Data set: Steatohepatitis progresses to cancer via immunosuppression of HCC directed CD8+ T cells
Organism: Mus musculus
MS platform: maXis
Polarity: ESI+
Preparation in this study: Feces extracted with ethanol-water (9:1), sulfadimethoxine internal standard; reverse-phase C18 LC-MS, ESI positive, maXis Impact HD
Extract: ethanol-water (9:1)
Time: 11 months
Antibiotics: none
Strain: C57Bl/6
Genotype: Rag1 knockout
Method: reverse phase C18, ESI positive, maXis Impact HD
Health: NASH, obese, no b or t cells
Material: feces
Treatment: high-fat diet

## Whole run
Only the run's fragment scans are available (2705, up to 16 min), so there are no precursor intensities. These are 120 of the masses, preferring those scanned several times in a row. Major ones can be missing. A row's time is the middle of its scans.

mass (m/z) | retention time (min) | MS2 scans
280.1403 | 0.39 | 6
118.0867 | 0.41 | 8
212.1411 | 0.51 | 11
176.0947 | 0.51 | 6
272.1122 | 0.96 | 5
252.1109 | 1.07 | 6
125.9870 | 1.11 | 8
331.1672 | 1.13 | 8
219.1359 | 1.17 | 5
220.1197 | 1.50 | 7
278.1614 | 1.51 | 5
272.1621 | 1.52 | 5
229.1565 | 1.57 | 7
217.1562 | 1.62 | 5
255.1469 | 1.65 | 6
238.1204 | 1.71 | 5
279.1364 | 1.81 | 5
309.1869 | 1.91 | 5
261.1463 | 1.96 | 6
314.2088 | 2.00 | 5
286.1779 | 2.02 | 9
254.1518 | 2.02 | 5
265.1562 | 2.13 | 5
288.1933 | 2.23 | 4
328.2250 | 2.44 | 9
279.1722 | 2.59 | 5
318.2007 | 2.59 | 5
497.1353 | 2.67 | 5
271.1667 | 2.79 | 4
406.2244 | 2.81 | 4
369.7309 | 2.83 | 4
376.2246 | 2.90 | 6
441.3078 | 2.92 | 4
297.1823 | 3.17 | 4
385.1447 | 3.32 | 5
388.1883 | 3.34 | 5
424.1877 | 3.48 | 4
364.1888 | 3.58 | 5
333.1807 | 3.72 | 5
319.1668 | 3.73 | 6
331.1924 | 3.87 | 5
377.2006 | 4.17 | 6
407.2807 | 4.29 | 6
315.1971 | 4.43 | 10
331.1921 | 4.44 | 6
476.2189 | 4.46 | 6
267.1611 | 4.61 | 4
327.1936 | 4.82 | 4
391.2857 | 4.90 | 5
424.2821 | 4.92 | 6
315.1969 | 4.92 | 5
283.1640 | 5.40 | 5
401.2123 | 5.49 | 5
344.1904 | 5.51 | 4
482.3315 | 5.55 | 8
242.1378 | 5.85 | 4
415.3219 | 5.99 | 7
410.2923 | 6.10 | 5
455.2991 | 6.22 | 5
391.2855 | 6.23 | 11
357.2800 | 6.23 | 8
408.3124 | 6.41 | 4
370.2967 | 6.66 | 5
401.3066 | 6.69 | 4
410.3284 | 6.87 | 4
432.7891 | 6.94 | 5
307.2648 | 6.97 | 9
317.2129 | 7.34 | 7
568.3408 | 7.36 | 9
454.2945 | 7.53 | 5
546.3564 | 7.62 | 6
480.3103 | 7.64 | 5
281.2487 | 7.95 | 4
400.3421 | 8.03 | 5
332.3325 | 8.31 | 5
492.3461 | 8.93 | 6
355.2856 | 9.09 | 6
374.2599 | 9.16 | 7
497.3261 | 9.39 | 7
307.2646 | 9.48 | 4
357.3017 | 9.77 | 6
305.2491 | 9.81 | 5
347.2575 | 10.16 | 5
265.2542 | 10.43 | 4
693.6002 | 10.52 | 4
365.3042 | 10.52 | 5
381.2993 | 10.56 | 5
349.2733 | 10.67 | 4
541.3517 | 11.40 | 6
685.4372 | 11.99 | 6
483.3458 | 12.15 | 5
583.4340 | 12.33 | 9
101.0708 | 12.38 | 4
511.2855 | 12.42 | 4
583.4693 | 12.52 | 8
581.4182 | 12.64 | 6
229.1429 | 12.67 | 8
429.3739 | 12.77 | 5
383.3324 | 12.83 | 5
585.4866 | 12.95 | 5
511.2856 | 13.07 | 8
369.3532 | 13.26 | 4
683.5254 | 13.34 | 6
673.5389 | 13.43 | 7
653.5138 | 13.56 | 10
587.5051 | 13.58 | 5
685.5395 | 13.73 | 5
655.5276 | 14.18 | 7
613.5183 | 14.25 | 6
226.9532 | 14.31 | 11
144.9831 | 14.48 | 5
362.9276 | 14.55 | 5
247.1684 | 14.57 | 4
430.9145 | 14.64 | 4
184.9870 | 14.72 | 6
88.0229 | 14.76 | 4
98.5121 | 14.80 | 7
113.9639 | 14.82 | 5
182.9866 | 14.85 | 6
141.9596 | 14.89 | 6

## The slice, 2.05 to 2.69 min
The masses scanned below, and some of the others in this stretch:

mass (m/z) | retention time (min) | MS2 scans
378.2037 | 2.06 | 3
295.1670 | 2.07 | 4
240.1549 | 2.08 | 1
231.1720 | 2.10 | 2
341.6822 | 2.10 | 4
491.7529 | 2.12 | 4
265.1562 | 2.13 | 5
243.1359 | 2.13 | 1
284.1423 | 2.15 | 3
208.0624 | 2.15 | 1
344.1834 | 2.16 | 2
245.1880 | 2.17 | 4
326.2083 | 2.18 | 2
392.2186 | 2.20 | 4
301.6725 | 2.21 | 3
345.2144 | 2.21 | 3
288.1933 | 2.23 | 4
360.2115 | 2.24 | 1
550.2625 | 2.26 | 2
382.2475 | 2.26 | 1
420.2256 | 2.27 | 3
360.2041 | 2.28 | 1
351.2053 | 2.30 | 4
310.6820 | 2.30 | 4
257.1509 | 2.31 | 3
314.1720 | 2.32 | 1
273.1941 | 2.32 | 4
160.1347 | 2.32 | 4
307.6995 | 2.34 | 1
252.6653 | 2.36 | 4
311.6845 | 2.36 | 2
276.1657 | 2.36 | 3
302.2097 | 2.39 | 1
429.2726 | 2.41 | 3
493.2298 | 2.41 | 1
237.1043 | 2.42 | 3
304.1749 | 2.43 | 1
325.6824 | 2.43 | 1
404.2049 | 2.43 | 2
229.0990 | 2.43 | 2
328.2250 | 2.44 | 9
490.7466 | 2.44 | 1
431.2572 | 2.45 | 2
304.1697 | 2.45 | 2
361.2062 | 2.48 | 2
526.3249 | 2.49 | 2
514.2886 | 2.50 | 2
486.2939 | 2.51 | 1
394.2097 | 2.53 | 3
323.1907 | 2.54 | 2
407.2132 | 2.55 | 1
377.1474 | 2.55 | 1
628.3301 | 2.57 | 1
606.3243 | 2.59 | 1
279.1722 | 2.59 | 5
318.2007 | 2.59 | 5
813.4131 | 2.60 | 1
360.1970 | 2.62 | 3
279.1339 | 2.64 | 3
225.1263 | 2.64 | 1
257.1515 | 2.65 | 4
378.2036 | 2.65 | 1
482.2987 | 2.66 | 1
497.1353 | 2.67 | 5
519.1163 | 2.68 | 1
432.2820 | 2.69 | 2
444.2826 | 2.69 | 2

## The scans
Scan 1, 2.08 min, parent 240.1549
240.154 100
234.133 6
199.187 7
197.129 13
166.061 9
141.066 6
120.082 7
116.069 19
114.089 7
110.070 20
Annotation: By mass alone: 120.082 C8H10N+. Often a marker: 120.082 (phenylalanine immonium); isomers are possible. No formula scored well. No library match.

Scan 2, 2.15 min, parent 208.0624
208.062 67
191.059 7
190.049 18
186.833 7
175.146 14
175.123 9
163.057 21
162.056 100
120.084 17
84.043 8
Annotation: C10H10NO4+; most likely C10H9NO4 as [M+H]+. No structure assigned. This scan alone may not settle the call.
Possible structures for C10H9NO4 [M+H]+ (probability):
  2-(6-hydroxy-2-oxo-1,3-dihydroindol-3-yl)acetic acid, O=C(O)CC1C(=O)Nc2cc(O)ccc21: 0.06
  2-(7-hydroxy-2-oxo-1,3-dihydroindol-3-yl)acetic acid, O=C(O)CC1C(=O)Nc2c(O)cccc21: 0.06
  2-(5-hydroxy-2-oxo-1,3-dihydroindol-3-yl)acetic acid, O=C(O)CC1C(=O)Nc2ccc(O)cc21 (in silico): 0.04
  not listed: 0.84
Peak formulas, by exact mass:
  162.056 C9H8NO2+ (CH2O2 lost)
  208.062 precursor

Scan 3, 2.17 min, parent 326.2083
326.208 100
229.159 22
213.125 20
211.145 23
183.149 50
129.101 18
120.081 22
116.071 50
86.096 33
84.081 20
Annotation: Tentative composition C16H28N3O4+.
Possible structures for C16H27N3O4 [M+H]+ (probability):
  Pro-Ile-Pro, CCC(C)C(NC(=O)C1CCCN1)C(=O)N1CCCC1C(=O)O: 0.07
  Ile-Pro-Pro, CCC(C)C(N)C(=O)N1CCCC1C(=O)N1CCCC1C(=O)O: 0.07
  Pro-Leu-Pro, CC(C)CC(NC(=O)C1CCCN1)C(=O)N1CCCC1C(=O)O: 0.06
  Leu-Pro-Pro, CC(C)CC(N)C(=O)N1CCCC1C(=O)N1CCCC1C(=O)O: 0.05
  not listed: 0.75
Peak formulas, by exact mass:
  84.081 C5H10N+
  86.096 C5H12N+
  116.071 C5H10NO2+
  120.081 C8H10N+
  183.149 C10H19N2O+
  211.145 C11H19N2O2+
  213.125 C10H17N2O3+
  229.159 C14H19N3+•
  326.208 precursor

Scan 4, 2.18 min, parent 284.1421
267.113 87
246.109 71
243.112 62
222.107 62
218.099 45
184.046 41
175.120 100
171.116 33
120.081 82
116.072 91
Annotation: Tentative composition C16H18N3O2+. This scan alone may not settle the call.

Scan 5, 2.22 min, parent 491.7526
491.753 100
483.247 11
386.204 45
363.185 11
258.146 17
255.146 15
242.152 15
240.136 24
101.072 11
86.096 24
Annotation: By mass alone: 101.072 C4H9N2O+. No formula scored well. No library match.

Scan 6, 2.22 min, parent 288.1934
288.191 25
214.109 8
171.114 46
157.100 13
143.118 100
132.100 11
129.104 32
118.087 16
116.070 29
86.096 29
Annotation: C13H26N3O4+; most likely C13H25N3O4 as [M+H]+. No structure assigned.
Possible structures for C13H25N3O4 [M+H]+ (probability):
  Gly-Ile-Val, CCC(C)C(NC(=O)CN)C(=O)NC(C(=O)O)C(C)C: 0.17
  Gly-Leu-Val, CC(C)CC(NC(=O)CN)C(=O)NC(C(=O)O)C(C)C: 0.09
  Gly-Val-Ile, CCC(C)C(NC(=O)C(NC(=O)CN)C(C)C)C(=O)O: 0.03
  not listed: 0.71
Peak formulas, by exact mass:
  116.070 C5H10NO2+
  118.087 C5H12NO2+
  129.104 C6H13N2O+
  143.118 C7H15N2O+
  171.114 C8H15N2O2+
  214.109 C10H16NO4+ (C3H10N2 lost)
  288.191 precursor

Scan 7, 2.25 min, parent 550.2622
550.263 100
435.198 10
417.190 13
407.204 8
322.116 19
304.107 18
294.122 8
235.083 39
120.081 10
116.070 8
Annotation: C24H36N7O8+; most likely C24H35N7O8 as [M+H]+. No structure assigned.
Peak formulas, by exact mass:
  120.081 C8H10N+
  322.116 C13H16N5O5+
  407.204 C18H27N6O5+
  417.190 C19H25N6O5+
  550.263 precursor

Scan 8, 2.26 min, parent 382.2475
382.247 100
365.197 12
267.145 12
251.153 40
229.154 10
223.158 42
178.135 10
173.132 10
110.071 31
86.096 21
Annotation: C18H32N5O4+; most likely C18H31N5O4 as [M+H]+. No structure assigned. Likely class: Polypeptides. This scan alone may not settle the call.
Possible structures for C18H31N5O4 [M+H]+ (probability):
  CC(C)CC(NC(=O)C(CC(C)C)NC(=O)C(N)Cc1cnc[nH]1)C(=O)O: 0.06
  CCC(C)C(NC(=O)C(NC(=O)C(N)Cc1cnc[nH]1)C(C)CC)C(=O)O: 0.05
  CCC(C)C(NC(=O)C(N)Cc1cnc[nH]1)C(=O)NC(CC(C)C)C(=O)O: 0.03
  not listed: 0.86
Peak formulas, by exact mass:
  86.096 C5H12N+
  110.071 C5H8N3+
  178.135 C10H16N3+
  223.158 C13H21NO2+•
  382.247 precursor

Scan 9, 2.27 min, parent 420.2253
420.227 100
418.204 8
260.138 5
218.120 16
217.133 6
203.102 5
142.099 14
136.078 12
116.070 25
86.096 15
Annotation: C20H30N5O5+; most likely C20H29N5O5 as [M+H]+. No structure assigned. This scan alone may not settle the call.
Possible structures for C20H29N5O5 [M+H]+ (probability):
  NC(N)=NCCCCC(=O)NC(Cc1ccc(O)cc1)C(=O)N1CCCC1C(=O)O (in silico): 0.16
  not listed: 0.84
Peak formulas, by exact mass:
  86.096 C5H12N+
  142.099 C6H12N3O+
  218.120 C13H16NO2+
  420.227 precursor

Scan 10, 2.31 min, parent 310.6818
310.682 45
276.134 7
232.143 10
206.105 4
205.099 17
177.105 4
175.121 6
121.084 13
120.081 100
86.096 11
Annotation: By mass alone: 86.096 C5H12N+. No formula scored well. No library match.

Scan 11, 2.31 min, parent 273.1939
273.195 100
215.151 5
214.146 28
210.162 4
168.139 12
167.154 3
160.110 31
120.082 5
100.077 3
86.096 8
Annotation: C12H25N4O3+; most likely C12H24N4O3 as [M+H]+. No structure assigned. Likely class: Carboxylic acids and derivatives.
Peak formulas, by exact mass:
  86.096 C5H12N+
  100.077 C5H10NO+
  120.082 C8H10N+
  160.110 C6H14N3O2+
  168.139 C10H18NO+
  210.162 C11H20N3O+ (CH5NO2 lost)
  273.195 precursor

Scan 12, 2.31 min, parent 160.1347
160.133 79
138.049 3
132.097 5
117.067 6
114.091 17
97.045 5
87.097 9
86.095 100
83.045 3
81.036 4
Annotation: Tentative composition C8H18NO2+. This scan alone may not settle the call.

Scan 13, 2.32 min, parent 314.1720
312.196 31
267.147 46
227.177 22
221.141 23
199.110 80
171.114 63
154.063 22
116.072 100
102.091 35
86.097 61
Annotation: Tentative composition C14H24N3O5+.
Possible structures for C14H23N3O5 [M+H]+ (probability):
  Pro-Thr-Pro, CC(O)C(NC(=O)C1CCCN1)C(=O)N1CCCC1C(=O)O: 0.22
  not listed: 0.78
Peak formulas, by exact mass:
  86.097 C5H12N+
  116.072 C5H10NO2+
  154.063 C8H10O3+•
  171.114 C8H15N2O2+
  199.110 C9H15N2O3+
  221.141 C10H21O5+ (C4H3N3 lost)
  227.177 C12H23N2O2+ (C2HNO3 lost)

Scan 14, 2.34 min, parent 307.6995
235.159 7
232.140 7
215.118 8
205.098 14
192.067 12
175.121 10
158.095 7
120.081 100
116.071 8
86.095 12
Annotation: No formula scored well. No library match.

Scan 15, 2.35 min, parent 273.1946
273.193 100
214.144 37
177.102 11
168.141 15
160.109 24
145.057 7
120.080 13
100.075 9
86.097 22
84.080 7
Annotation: C12H25N4O3+; most likely C12H24N4O3 as [M+H]+. No structure assigned. Likely class: Carboxylic acids and derivatives.
Peak formulas, by exact mass:
  86.097 C5H12N+
  160.109 C6H14N3O2+
  214.144 C11H20NO3+ (CH5N3 lost)
  273.193 precursor

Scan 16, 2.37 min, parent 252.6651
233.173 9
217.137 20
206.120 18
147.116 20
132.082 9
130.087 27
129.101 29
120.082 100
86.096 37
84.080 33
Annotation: No formula scored well. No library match.

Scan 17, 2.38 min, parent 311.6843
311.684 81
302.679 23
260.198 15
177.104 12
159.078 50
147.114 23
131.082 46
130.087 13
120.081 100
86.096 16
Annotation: By mass alone: 86.096 C5H12N+. Often a marker: 86.096 (leucine or isoleucine immonium); isomers are possible. No formula scored well. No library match.

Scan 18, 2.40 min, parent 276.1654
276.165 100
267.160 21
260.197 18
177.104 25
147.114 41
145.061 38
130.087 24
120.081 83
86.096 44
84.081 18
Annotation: By mass alone: 145.061 C5H9N2O3+. No formula scored well. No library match.

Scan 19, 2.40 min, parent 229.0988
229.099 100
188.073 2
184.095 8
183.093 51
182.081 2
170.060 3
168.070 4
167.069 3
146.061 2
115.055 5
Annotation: Tentatively CC1=NC(C(=O)O)Cc2c1[nH]c1ccccc21 (C13H12N2O2, [M+H]+).
Possible structures for C13H12N2O2 [M+H]+ (probability):
  CC1=NC(C(=O)O)Cc2c1[nH]c1ccccc21: 0.69
  not listed: 0.31
Peak formulas, by exact mass:
  115.055 C9H7+
  146.061 C9H8NO+ (C4H5NO lost)
  170.060 C11H8NO+ (C2H5NO lost)
  183.093 C12H11N2+ (CH2O2 lost)
  229.099 precursor

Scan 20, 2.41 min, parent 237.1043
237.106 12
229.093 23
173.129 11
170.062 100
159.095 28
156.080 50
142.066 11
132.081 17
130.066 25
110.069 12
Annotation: By mass alone: 142.066 C10H8N+, 132.081 C9H10N+, 130.066 C9H8N+. Often a marker: 130.066 (indole methylene); isomers are possible. No formula scored well. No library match.

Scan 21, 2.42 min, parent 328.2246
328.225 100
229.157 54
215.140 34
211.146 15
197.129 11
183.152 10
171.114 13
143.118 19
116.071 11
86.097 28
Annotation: The ion is C16H30N3O4+.
Peak formulas, by exact mass:
  86.097 C5H12N+
  116.071 C5H10NO2+
  143.118 C7H15N2O+
  171.114 C8H15N2O2+
  197.129 C10H17N2O2+
  211.146 C11H19N2O2+
  215.140 C10H19N2O3+
  229.157 C11H21N2O3+ (C5H9NO lost)
  328.225 precursor

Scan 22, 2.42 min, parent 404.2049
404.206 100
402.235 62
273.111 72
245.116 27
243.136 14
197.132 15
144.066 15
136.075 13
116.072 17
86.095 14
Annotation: By mass alone: 144.066 C6H10NO3+, 116.072 C5H10NO2+. No formula scored well. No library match.

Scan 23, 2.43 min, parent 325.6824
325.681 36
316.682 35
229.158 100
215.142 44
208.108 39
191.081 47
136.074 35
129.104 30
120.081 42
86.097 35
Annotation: By mass alone: 120.081 C8H10N+, 86.097 C5H12N+. Often a marker: 120.081 (phenylalanine immonium), 86.097 (leucine or isoleucine immonium); isomers are possible. No formula scored well. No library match.

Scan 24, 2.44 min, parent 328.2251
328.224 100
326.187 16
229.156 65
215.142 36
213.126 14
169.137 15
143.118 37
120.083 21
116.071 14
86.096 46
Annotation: The ion is C16H30N3O4+.
Peak formulas, by exact mass:
  86.096 C5H12N+
  116.071 C5H10NO2+
  143.118 C7H15N2O+
  213.126 C13H15N3+•
  215.142 C13H17N3+•
  229.156 C11H21N2O3+ (C5H9NO lost)
  328.224 precursor

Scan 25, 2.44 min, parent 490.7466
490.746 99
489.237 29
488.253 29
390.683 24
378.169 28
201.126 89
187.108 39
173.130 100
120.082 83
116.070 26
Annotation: By mass alone: 120.082 C8H10N+. Often a marker: 120.082 (phenylalanine immonium); isomers are possible. No formula scored well. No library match.

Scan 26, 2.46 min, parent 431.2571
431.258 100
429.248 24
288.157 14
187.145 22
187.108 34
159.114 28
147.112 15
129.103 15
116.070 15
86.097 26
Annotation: By mass alone: 86.097 C5H12N+. Often a marker: 86.097 (leucine or isoleucine immonium); isomers are possible. No formula scored well. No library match.

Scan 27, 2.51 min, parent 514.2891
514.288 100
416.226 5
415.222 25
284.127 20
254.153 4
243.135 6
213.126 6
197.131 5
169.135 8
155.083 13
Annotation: C23H40N5O8+; most likely C23H39N5O8 as [M+H]+. No structure assigned.
Peak formulas, by exact mass:
  155.083 C7H11N2O2+
  169.135 C9H17N2O+
  213.126 C10H17N2O3+
  243.135 C11H19N2O4+
  415.222 C18H31N4O7+ (C5H9NO lost)
  514.288 precursor

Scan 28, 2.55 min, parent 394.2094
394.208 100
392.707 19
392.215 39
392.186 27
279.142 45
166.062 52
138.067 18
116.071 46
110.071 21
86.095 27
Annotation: By mass alone: 116.071 C5H10NO2+. No formula scored well. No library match.

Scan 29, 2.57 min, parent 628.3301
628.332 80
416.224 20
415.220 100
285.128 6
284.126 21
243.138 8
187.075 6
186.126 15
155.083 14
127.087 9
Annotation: C27H46N7O10+; most likely C27H45N7O10 as [M+H]+. No structure assigned.
Possible structures for C27H45N7O10 [M+H]+ (probability):
  CCC(C)C(NC(=O)C(CCC(=O)O)NC(=O)CNC(=O)C1CCCN1C(=O)C(NC(=O)C(N)CC(N)=O)C(C)C)C(=O)O (in silico): 0.08
  CC(C)CC(NC(=O)C(CCC(=O)O)NC(=O)CNC(=O)C1CCCN1C(=O)C(NC(=O)C(N)CC(N)=O)C(C)C)C(=O)O (in silico): 0.03
  not listed: 0.89
Peak formulas, by exact mass:
  127.087 C6H11N2O+
  155.083 C7H11N2O2+
  187.075 C8H7N6+
  415.220 C18H31N4O7+
  628.332 precursor

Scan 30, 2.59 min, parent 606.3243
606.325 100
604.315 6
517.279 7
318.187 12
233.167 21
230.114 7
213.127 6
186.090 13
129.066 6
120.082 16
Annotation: Tentative composition C28H44N7O8+. This scan alone may not settle the call.
Peak formulas, by exact mass:
  129.066 C5H9N2O2+
  213.127 C13H15N3+•
  230.114 C9H16N3O4+
  233.167 C14H21N2O+
  318.187 C22H24NO+
  517.279 C25H37N6O6+ (C3H7NO2 lost)
  606.325 precursor

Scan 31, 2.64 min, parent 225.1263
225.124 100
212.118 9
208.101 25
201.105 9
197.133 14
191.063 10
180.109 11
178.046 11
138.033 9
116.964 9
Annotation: Precursor loses NH3 to 208.101. No formula scored well. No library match.

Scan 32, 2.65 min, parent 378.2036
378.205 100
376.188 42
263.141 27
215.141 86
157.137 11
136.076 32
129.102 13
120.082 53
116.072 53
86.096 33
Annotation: C19H28N3O5+; most likely C19H27N3O5 as [M+H]+. No structure assigned. This scan alone may not settle the call.
Possible structures for C19H27N3O5 [M+H]+ (probability):
  Tyr-Pro-Val, CC(C)C(NC(=O)C1CCCN1C(=O)C(N)Cc1ccc(O)cc1)C(=O)O: 0.16
  Tyr-Val-Pro, CC(C)C(NC(=O)C(N)Cc1ccc(O)cc1)C(=O)N1CCCC1C(=O)O: 0.10
  Val-Tyr-Pro, CC(C)C(N)C(=O)NC(Cc1ccc(O)cc1)C(=O)N1CCCC1C(=O)O: 0.03
  not listed: 0.71
Peak formulas, by exact mass:
  116.072 C5H10NO2+
  120.082 C8H10N+
  129.102 C6H13N2O+
  136.076 C8H10NO+
  215.141 C10H19N2O3+
  263.141 C14H19N2O3+
  378.205 precursor

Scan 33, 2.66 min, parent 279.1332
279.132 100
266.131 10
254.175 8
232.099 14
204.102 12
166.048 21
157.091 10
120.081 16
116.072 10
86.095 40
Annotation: The ion is C12H20N2NaO4+. Another ion of the same compound would help confirm this.

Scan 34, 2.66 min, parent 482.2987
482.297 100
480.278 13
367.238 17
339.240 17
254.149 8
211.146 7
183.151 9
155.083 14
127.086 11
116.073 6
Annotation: C23H40N5O6+; most likely C23H39N5O6 as [M+H]+. No structure assigned. Likely class: Polypeptides.
Peak formulas, by exact mass:
  183.151 C10H19N2O+
  211.146 C11H19N2O2+
  339.240 C17H31N4O3+
  482.297 precursor

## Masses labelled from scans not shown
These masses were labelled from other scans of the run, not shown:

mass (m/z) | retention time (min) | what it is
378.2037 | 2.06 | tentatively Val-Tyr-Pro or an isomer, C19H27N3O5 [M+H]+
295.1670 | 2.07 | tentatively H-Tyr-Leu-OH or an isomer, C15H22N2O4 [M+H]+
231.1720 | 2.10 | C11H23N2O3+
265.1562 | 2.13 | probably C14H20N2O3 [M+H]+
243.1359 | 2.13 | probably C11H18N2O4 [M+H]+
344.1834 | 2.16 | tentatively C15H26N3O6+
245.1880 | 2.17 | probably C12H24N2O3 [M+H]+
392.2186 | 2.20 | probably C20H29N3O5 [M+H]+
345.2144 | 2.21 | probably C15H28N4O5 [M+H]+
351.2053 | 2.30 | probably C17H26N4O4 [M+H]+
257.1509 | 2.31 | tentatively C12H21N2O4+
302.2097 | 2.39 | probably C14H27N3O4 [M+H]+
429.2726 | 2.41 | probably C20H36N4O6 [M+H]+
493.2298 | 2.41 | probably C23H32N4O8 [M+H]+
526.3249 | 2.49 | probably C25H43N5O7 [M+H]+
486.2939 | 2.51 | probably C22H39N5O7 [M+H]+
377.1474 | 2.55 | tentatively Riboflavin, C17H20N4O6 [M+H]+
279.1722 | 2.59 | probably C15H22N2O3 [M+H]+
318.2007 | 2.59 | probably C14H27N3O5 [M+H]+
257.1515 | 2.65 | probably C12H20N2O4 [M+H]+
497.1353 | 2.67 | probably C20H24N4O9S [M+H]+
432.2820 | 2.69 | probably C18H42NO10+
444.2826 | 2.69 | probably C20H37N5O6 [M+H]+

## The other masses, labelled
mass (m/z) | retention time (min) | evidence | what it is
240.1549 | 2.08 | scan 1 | unassigned
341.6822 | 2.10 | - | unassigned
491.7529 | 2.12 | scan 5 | unassigned
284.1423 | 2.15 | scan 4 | tentatively C16H18N3O2+
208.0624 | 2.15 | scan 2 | probably C10H9NO4 [M+H]+
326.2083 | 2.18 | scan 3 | tentatively C16H28N3O4+
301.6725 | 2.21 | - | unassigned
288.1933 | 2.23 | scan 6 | probably C13H25N3O4 [M+H]+
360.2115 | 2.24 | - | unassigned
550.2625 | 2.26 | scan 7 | probably C24H35N7O8 [M+H]+
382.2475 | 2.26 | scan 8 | probably C18H31N5O4 [M+H]+
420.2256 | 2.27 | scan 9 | probably C20H29N5O5 [M+H]+
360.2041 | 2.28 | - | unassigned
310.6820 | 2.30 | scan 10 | unassigned
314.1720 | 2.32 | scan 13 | tentatively C14H24N3O5+
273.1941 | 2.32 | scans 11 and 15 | probably C12H24N4O3 [M+H]+
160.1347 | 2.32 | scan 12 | tentatively C8H18NO2+
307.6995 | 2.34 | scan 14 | unassigned
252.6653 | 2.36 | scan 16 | unassigned
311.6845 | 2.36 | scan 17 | unassigned
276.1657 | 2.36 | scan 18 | unassigned
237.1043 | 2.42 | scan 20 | unassigned
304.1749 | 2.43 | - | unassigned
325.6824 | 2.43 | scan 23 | unassigned
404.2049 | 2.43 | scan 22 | unassigned
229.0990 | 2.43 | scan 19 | tentatively CC1=NC(C(=O)O)Cc2c1[nH]c1ccccc21, C13H12N2O2 [M+H]+
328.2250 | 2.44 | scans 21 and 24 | C16H30N3O4+
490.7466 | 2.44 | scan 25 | unassigned
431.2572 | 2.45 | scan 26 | unassigned
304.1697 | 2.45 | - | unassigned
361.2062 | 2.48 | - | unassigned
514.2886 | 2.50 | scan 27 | probably C23H39N5O8 [M+H]+
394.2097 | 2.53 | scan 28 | unassigned
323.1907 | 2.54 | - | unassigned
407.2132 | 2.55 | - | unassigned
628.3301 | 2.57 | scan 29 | probably C27H45N7O10 [M+H]+
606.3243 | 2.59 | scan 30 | tentatively C28H44N7O8+
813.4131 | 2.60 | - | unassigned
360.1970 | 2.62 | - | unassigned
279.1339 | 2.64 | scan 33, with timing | probably [M+Na]+ of the molecule that gives 257.1515 (C12H20N2O4)
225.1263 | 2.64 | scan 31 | unassigned
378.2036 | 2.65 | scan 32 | probably C19H27N3O5 [M+H]+
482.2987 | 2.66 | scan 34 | probably C23H39N5O6 [M+H]+
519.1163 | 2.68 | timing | probably [M+Na]+ of the molecule that gives 497.1353 (C20H24N4O9S)

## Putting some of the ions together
- At 2.65 min, 2 masses probably come from one molecule, C12H20N2O4: 257.1515 [M+H]+ and 279.1339 [M+Na]+.
- At 2.67 min, 2 masses probably come from one molecule, C20H24N4O9S: 497.1353 [M+H]+ and 519.1163 [M+Na]+.